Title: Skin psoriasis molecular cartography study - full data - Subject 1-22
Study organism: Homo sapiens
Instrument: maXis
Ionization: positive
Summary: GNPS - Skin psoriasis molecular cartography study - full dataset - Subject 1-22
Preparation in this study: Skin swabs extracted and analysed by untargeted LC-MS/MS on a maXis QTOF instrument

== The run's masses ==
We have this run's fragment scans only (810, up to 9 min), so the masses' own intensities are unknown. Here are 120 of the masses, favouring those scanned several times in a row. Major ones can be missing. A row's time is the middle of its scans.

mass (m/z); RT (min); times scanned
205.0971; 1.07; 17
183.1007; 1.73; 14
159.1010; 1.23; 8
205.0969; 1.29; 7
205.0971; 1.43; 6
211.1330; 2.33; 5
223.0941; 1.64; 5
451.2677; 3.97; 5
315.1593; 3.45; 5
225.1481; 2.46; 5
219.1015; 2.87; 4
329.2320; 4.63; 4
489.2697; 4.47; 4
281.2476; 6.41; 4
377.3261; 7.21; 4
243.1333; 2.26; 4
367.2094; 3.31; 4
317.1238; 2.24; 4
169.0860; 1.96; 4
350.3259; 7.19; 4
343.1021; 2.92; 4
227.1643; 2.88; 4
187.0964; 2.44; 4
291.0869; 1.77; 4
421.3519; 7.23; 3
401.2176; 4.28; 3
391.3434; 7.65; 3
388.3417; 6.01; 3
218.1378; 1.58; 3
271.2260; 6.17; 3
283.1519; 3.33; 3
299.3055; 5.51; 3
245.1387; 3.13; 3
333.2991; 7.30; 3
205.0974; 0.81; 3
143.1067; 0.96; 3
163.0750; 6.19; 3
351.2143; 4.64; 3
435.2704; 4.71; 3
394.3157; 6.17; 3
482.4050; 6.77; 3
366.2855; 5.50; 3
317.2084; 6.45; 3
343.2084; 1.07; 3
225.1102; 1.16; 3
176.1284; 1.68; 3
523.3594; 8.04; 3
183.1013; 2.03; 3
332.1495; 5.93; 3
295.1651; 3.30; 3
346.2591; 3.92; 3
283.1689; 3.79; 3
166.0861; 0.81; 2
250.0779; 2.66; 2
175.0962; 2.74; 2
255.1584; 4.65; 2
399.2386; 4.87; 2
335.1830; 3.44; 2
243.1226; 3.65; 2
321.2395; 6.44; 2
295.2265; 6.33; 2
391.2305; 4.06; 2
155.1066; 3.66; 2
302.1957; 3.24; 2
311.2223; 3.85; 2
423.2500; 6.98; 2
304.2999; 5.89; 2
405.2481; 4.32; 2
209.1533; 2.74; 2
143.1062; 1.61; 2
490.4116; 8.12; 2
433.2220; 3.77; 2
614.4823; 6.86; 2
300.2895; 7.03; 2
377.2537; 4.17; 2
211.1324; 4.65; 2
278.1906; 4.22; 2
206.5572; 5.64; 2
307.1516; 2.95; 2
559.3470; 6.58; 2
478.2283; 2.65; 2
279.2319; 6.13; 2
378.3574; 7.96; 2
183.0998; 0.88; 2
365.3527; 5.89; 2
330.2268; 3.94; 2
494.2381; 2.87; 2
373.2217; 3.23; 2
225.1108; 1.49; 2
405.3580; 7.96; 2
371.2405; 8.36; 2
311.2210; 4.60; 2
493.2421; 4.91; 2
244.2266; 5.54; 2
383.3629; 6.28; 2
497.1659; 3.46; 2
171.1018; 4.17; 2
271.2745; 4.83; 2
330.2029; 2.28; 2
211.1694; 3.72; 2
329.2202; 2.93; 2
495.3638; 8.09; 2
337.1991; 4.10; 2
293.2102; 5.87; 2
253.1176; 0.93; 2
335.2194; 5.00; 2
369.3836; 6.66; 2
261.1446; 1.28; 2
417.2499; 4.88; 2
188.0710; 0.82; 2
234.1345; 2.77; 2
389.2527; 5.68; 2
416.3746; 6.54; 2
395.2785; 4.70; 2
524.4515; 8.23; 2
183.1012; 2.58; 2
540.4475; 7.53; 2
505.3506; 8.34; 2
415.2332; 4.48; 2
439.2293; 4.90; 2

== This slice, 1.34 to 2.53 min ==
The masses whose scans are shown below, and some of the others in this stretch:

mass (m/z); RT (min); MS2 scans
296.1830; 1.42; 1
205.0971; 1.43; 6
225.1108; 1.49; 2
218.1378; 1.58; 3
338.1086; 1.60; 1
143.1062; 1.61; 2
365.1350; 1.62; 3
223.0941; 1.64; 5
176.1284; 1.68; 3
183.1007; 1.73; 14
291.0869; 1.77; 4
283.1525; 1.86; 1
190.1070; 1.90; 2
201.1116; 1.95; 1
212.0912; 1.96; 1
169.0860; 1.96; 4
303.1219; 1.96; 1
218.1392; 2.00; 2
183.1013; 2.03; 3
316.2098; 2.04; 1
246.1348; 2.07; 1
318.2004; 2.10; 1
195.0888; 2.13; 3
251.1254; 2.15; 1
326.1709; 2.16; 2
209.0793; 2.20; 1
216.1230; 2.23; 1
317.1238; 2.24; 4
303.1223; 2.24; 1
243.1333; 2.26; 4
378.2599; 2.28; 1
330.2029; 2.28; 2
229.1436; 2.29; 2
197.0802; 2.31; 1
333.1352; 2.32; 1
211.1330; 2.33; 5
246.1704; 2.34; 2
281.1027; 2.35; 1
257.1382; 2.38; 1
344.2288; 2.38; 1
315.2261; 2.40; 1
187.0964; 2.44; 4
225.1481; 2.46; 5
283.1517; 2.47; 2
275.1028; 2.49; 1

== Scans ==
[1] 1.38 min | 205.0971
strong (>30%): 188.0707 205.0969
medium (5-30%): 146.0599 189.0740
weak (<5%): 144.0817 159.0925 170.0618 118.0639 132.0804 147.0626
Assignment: [M+H]+ of C11H12N2O2, probably Tryptophan, NC(Cc1c[nH]c2ccccc12)C(=O)O. Confidence 0.84. Class: Indoles and derivatives.
Chance of each structure for C11H12N2O2 [M+H]+: Tryptophan, NC(Cc1c[nH]c2ccccc12)C(=O)O, p=84%; not listed, p=16%
Peak assignments: m/z 144.0817 C10H10N+; m/z 146.0599 C9H8NO+; m/z 188.0707 C11H10NO2+; m/z 205.0969 C11H13N2O2+ precursor

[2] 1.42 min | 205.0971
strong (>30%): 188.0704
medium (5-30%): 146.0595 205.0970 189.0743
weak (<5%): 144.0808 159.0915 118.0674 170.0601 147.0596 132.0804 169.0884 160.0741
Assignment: [M+H]+ of C11H12N2O2, probably Tryptophan, NC(Cc1c[nH]c2ccccc12)C(=O)O. Confidence 0.84. Class: Indoles and derivatives.
Chance of each structure for C11H12N2O2 [M+H]+: Tryptophan, NC(Cc1c[nH]c2ccccc12)C(=O)O, p=84%; not listed, p=16%
Peak assignments: m/z 144.0808 C10H10N+; m/z 146.0595 C9H8NO+; m/z 188.0704 C11H10NO2+; m/z 205.0970 C11H13N2O2+ precursor

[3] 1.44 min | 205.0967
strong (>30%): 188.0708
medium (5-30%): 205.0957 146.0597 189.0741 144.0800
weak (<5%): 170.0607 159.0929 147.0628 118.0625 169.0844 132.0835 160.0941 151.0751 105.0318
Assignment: [M+H]+ of C11H12N2O2, probably Tryptophan, NC(Cc1c[nH]c2ccccc12)C(=O)O. Confidence 0.84. Class: Indoles and derivatives.
Chance of each structure for C11H12N2O2 [M+H]+: Tryptophan, NC(Cc1c[nH]c2ccccc12)C(=O)O, p=84%; not listed, p=16%
Peak assignments: m/z 144.0800 C10H10N+; m/z 146.0597 C9H8NO+; m/z 170.0607 C11H8NO+; m/z 188.0708 C11H10NO2+; m/z 205.0957 C11H13N2O2+ precursor

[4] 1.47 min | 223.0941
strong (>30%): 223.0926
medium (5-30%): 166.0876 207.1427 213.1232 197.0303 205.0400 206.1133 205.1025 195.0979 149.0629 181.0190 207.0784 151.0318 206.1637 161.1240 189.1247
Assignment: Ion formula probably C10H16NaO4+. This scan alone may not settle the call. Much of the strong signal is not assigned to this ion.

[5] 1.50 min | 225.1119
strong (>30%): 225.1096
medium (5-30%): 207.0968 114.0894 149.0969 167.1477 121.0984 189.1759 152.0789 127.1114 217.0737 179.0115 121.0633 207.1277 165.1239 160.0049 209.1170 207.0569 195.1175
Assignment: Low-mass fragments fit 149.0969 C10H13O+. No confident formula. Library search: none.

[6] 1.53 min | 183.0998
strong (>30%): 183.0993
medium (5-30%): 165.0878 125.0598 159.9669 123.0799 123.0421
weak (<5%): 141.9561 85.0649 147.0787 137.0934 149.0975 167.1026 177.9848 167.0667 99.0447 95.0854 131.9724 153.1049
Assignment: Precursor loses 2 H2O to 147.0787, CH2O2 to 137.0934, C2H4O2 to 123.0799. Low-mass fragments fit 95.0854 C7H11+. No confident formula. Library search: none.

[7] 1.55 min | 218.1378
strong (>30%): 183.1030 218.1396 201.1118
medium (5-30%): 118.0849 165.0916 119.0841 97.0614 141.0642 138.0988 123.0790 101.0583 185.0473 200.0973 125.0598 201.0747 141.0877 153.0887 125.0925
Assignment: The ion is C10H20NO4+. This scan alone may not settle the call.

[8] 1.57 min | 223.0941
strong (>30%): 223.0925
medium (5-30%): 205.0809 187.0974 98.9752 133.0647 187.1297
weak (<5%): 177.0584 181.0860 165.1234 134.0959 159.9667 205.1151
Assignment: Ion formula probably C10H16NaO4+. This scan alone may not settle the call.

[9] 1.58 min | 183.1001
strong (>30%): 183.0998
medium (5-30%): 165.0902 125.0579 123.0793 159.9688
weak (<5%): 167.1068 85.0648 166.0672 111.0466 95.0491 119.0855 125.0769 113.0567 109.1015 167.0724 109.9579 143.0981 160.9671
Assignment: Ion formula probably C10H15O3+.

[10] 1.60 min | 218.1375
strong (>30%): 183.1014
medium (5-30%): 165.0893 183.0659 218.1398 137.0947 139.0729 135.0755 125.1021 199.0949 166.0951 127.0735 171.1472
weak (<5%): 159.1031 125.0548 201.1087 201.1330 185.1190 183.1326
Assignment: C10H20NO4+; most likely C10H16O4 as [M+NH4]+. No structure assigned. This scan alone may not settle the call. Confidence 0.90.
Chance of each structure for C10H16O4 [M+NH4]+: 6,9-dioxo-decanoic acid, CC(=O)CCC(=O)CCCCC(=O)O, p=29%; 2-[1-(carboxymethyl)cyclohexyl]acetic acid, O=C(O)CC1(CC(=O)O)CCCCC1, p=4%; not listed, p=67%
Peak assignments: m/z 137.0947 C9H13O+; m/z 183.1014 C10H15O3+; m/z 218.1398 C10H20NO4+ precursor

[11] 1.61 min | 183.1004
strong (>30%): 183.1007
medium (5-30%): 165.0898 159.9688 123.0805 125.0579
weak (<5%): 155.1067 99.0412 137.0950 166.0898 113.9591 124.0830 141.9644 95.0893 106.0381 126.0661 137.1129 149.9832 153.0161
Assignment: Ion formula probably C10H15O3+.

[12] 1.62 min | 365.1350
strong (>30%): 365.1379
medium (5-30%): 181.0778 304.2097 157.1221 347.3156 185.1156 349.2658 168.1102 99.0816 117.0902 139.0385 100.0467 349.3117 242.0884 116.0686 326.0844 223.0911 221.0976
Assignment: The ion is C20H22NaO5+. This ion alone may not settle the call.

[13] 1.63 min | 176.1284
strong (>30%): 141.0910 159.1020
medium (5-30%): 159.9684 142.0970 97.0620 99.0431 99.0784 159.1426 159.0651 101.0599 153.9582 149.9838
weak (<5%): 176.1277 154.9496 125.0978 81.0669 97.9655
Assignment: C8H18NO3+; most likely C8H14O3 as [M+NH4]+. No structure assigned. This scan alone may not settle the call. Confidence 0.81.
Peak assignments: m/z 99.0431 C5H7O2+; m/z 101.0599 C5H9O2+; m/z 141.0910 C8H13O2+; m/z 159.1020 C8H15O3+; m/z 176.1277 C8H18NO3+ precursor

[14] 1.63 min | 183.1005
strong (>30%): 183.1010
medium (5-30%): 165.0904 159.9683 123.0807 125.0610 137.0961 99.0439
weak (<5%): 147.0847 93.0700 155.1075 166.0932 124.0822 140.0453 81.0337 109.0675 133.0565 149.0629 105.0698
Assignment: The ion is C10H15O3+.

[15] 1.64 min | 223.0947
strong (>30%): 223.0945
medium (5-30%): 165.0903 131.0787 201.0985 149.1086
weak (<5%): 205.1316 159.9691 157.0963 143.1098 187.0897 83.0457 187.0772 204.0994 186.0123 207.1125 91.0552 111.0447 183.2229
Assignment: Appears at about the same time as scan 10, and together they fit one molecule, C10H16O4, as [M+NH4]+ there and [M+Na]+ here. That would make the ion C10H16NaO4+.

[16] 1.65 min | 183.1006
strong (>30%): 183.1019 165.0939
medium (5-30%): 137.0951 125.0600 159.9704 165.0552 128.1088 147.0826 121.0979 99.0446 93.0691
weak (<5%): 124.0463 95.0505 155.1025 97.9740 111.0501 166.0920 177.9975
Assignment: Ion formula probably C10H15O3+.

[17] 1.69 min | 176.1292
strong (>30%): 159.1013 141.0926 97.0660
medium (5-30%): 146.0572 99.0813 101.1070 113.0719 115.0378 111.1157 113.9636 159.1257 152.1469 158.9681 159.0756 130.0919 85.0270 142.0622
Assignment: Ion formula probably C8H18NO3+. This scan alone may not settle the call.

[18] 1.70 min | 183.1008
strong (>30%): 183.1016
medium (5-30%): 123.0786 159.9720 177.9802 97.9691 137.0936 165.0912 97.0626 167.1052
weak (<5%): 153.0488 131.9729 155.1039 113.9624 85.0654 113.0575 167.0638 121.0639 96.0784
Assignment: The ion is C10H15O3+.

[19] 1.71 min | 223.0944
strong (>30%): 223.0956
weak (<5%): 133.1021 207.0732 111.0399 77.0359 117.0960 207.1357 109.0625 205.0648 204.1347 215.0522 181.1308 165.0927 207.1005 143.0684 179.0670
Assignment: Appears at about the same time as scan 10, and the two masses fit one molecule, C10H16O4, as [M+NH4]+ there and [M+Na]+ here. The ion is then C10H16NaO4+.

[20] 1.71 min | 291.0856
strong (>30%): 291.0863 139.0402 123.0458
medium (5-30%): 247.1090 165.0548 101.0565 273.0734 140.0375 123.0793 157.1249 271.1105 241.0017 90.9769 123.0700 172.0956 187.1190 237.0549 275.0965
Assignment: The ion is C15H15O6+.

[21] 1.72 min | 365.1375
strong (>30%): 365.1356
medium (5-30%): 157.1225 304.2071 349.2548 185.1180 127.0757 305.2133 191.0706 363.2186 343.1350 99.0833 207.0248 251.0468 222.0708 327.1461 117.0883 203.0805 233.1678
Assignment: Ion formula probably C20H22NaO5+. This ion alone may not settle the call.

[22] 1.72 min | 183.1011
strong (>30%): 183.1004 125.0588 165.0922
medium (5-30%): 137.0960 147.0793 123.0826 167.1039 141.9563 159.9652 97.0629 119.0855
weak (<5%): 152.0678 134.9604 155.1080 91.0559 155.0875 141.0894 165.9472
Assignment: The ion is C10H15O3+. This scan alone may not settle the call.

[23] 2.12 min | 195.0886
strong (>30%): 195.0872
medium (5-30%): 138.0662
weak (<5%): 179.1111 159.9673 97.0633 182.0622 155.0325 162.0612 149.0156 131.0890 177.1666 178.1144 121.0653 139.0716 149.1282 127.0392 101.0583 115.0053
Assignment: Low-mass fragments fit 121.0653 C8H9O+. No confident formula. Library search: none.

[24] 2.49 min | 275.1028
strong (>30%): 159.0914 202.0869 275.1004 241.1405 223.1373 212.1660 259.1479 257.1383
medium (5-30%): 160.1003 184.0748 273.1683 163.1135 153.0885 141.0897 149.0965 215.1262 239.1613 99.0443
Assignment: Low-mass fragments fit 159.0914 C10H11N2+, 149.0965 C10H13O+. Possible markers: 159.0914 (tryptophan immonium). No confident formula. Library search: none.

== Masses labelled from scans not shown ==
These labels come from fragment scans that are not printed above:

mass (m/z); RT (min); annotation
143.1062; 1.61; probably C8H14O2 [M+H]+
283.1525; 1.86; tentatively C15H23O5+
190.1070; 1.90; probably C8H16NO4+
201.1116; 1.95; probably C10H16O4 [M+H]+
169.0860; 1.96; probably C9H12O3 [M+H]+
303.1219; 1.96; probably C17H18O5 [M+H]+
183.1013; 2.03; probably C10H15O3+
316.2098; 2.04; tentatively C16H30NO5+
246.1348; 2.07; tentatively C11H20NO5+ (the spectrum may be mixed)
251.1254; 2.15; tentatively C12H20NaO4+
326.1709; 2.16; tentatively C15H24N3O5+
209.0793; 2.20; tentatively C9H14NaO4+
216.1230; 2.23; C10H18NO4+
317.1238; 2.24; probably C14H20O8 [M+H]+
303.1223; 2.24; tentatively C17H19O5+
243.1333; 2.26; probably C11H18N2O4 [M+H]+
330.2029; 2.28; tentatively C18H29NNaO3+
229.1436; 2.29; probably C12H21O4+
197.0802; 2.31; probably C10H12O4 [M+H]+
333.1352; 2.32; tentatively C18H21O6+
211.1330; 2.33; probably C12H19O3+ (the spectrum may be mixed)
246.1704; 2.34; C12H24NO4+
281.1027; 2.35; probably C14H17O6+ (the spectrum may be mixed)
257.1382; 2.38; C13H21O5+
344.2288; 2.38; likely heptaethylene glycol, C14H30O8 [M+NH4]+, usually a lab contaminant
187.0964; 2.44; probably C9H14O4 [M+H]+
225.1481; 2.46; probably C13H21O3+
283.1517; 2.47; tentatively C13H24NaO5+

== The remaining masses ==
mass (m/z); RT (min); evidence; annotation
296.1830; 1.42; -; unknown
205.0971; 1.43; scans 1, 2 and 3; likely Tryptophan, C11H12N2O2 [M+H]+
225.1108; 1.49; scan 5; unknown
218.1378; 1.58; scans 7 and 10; probably C10H16O4 [M+NH4]+
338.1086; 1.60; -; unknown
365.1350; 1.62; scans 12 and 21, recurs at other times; probably C20H22NaO5+ (perhaps background, or a peak's tail)
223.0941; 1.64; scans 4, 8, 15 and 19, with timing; probably [M+Na]+ of the molecule that gives 218.1378 (C10H16O4)
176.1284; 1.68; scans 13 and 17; probably C8H14O3 [M+NH4]+
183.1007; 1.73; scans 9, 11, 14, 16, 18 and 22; tentatively C10H15O3+
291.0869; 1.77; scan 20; probably C15H15O6+
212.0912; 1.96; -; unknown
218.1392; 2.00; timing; probably [M+NH4]+ of the molecule that gives 201.1116 (C10H16O4)
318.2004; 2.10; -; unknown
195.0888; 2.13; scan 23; unknown
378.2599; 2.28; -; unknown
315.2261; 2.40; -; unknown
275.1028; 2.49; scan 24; unknown

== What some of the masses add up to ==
- At 1.58 min, 2 masses probably come from one molecule, C10H16O4: 218.1378 [M+NH4]+ and 223.0941 [M+Na]+.
- At 1.95 min, 2 masses probably come from one molecule, C10H16O4: 201.1116 [M+H]+ and 218.1392 [M+NH4]+.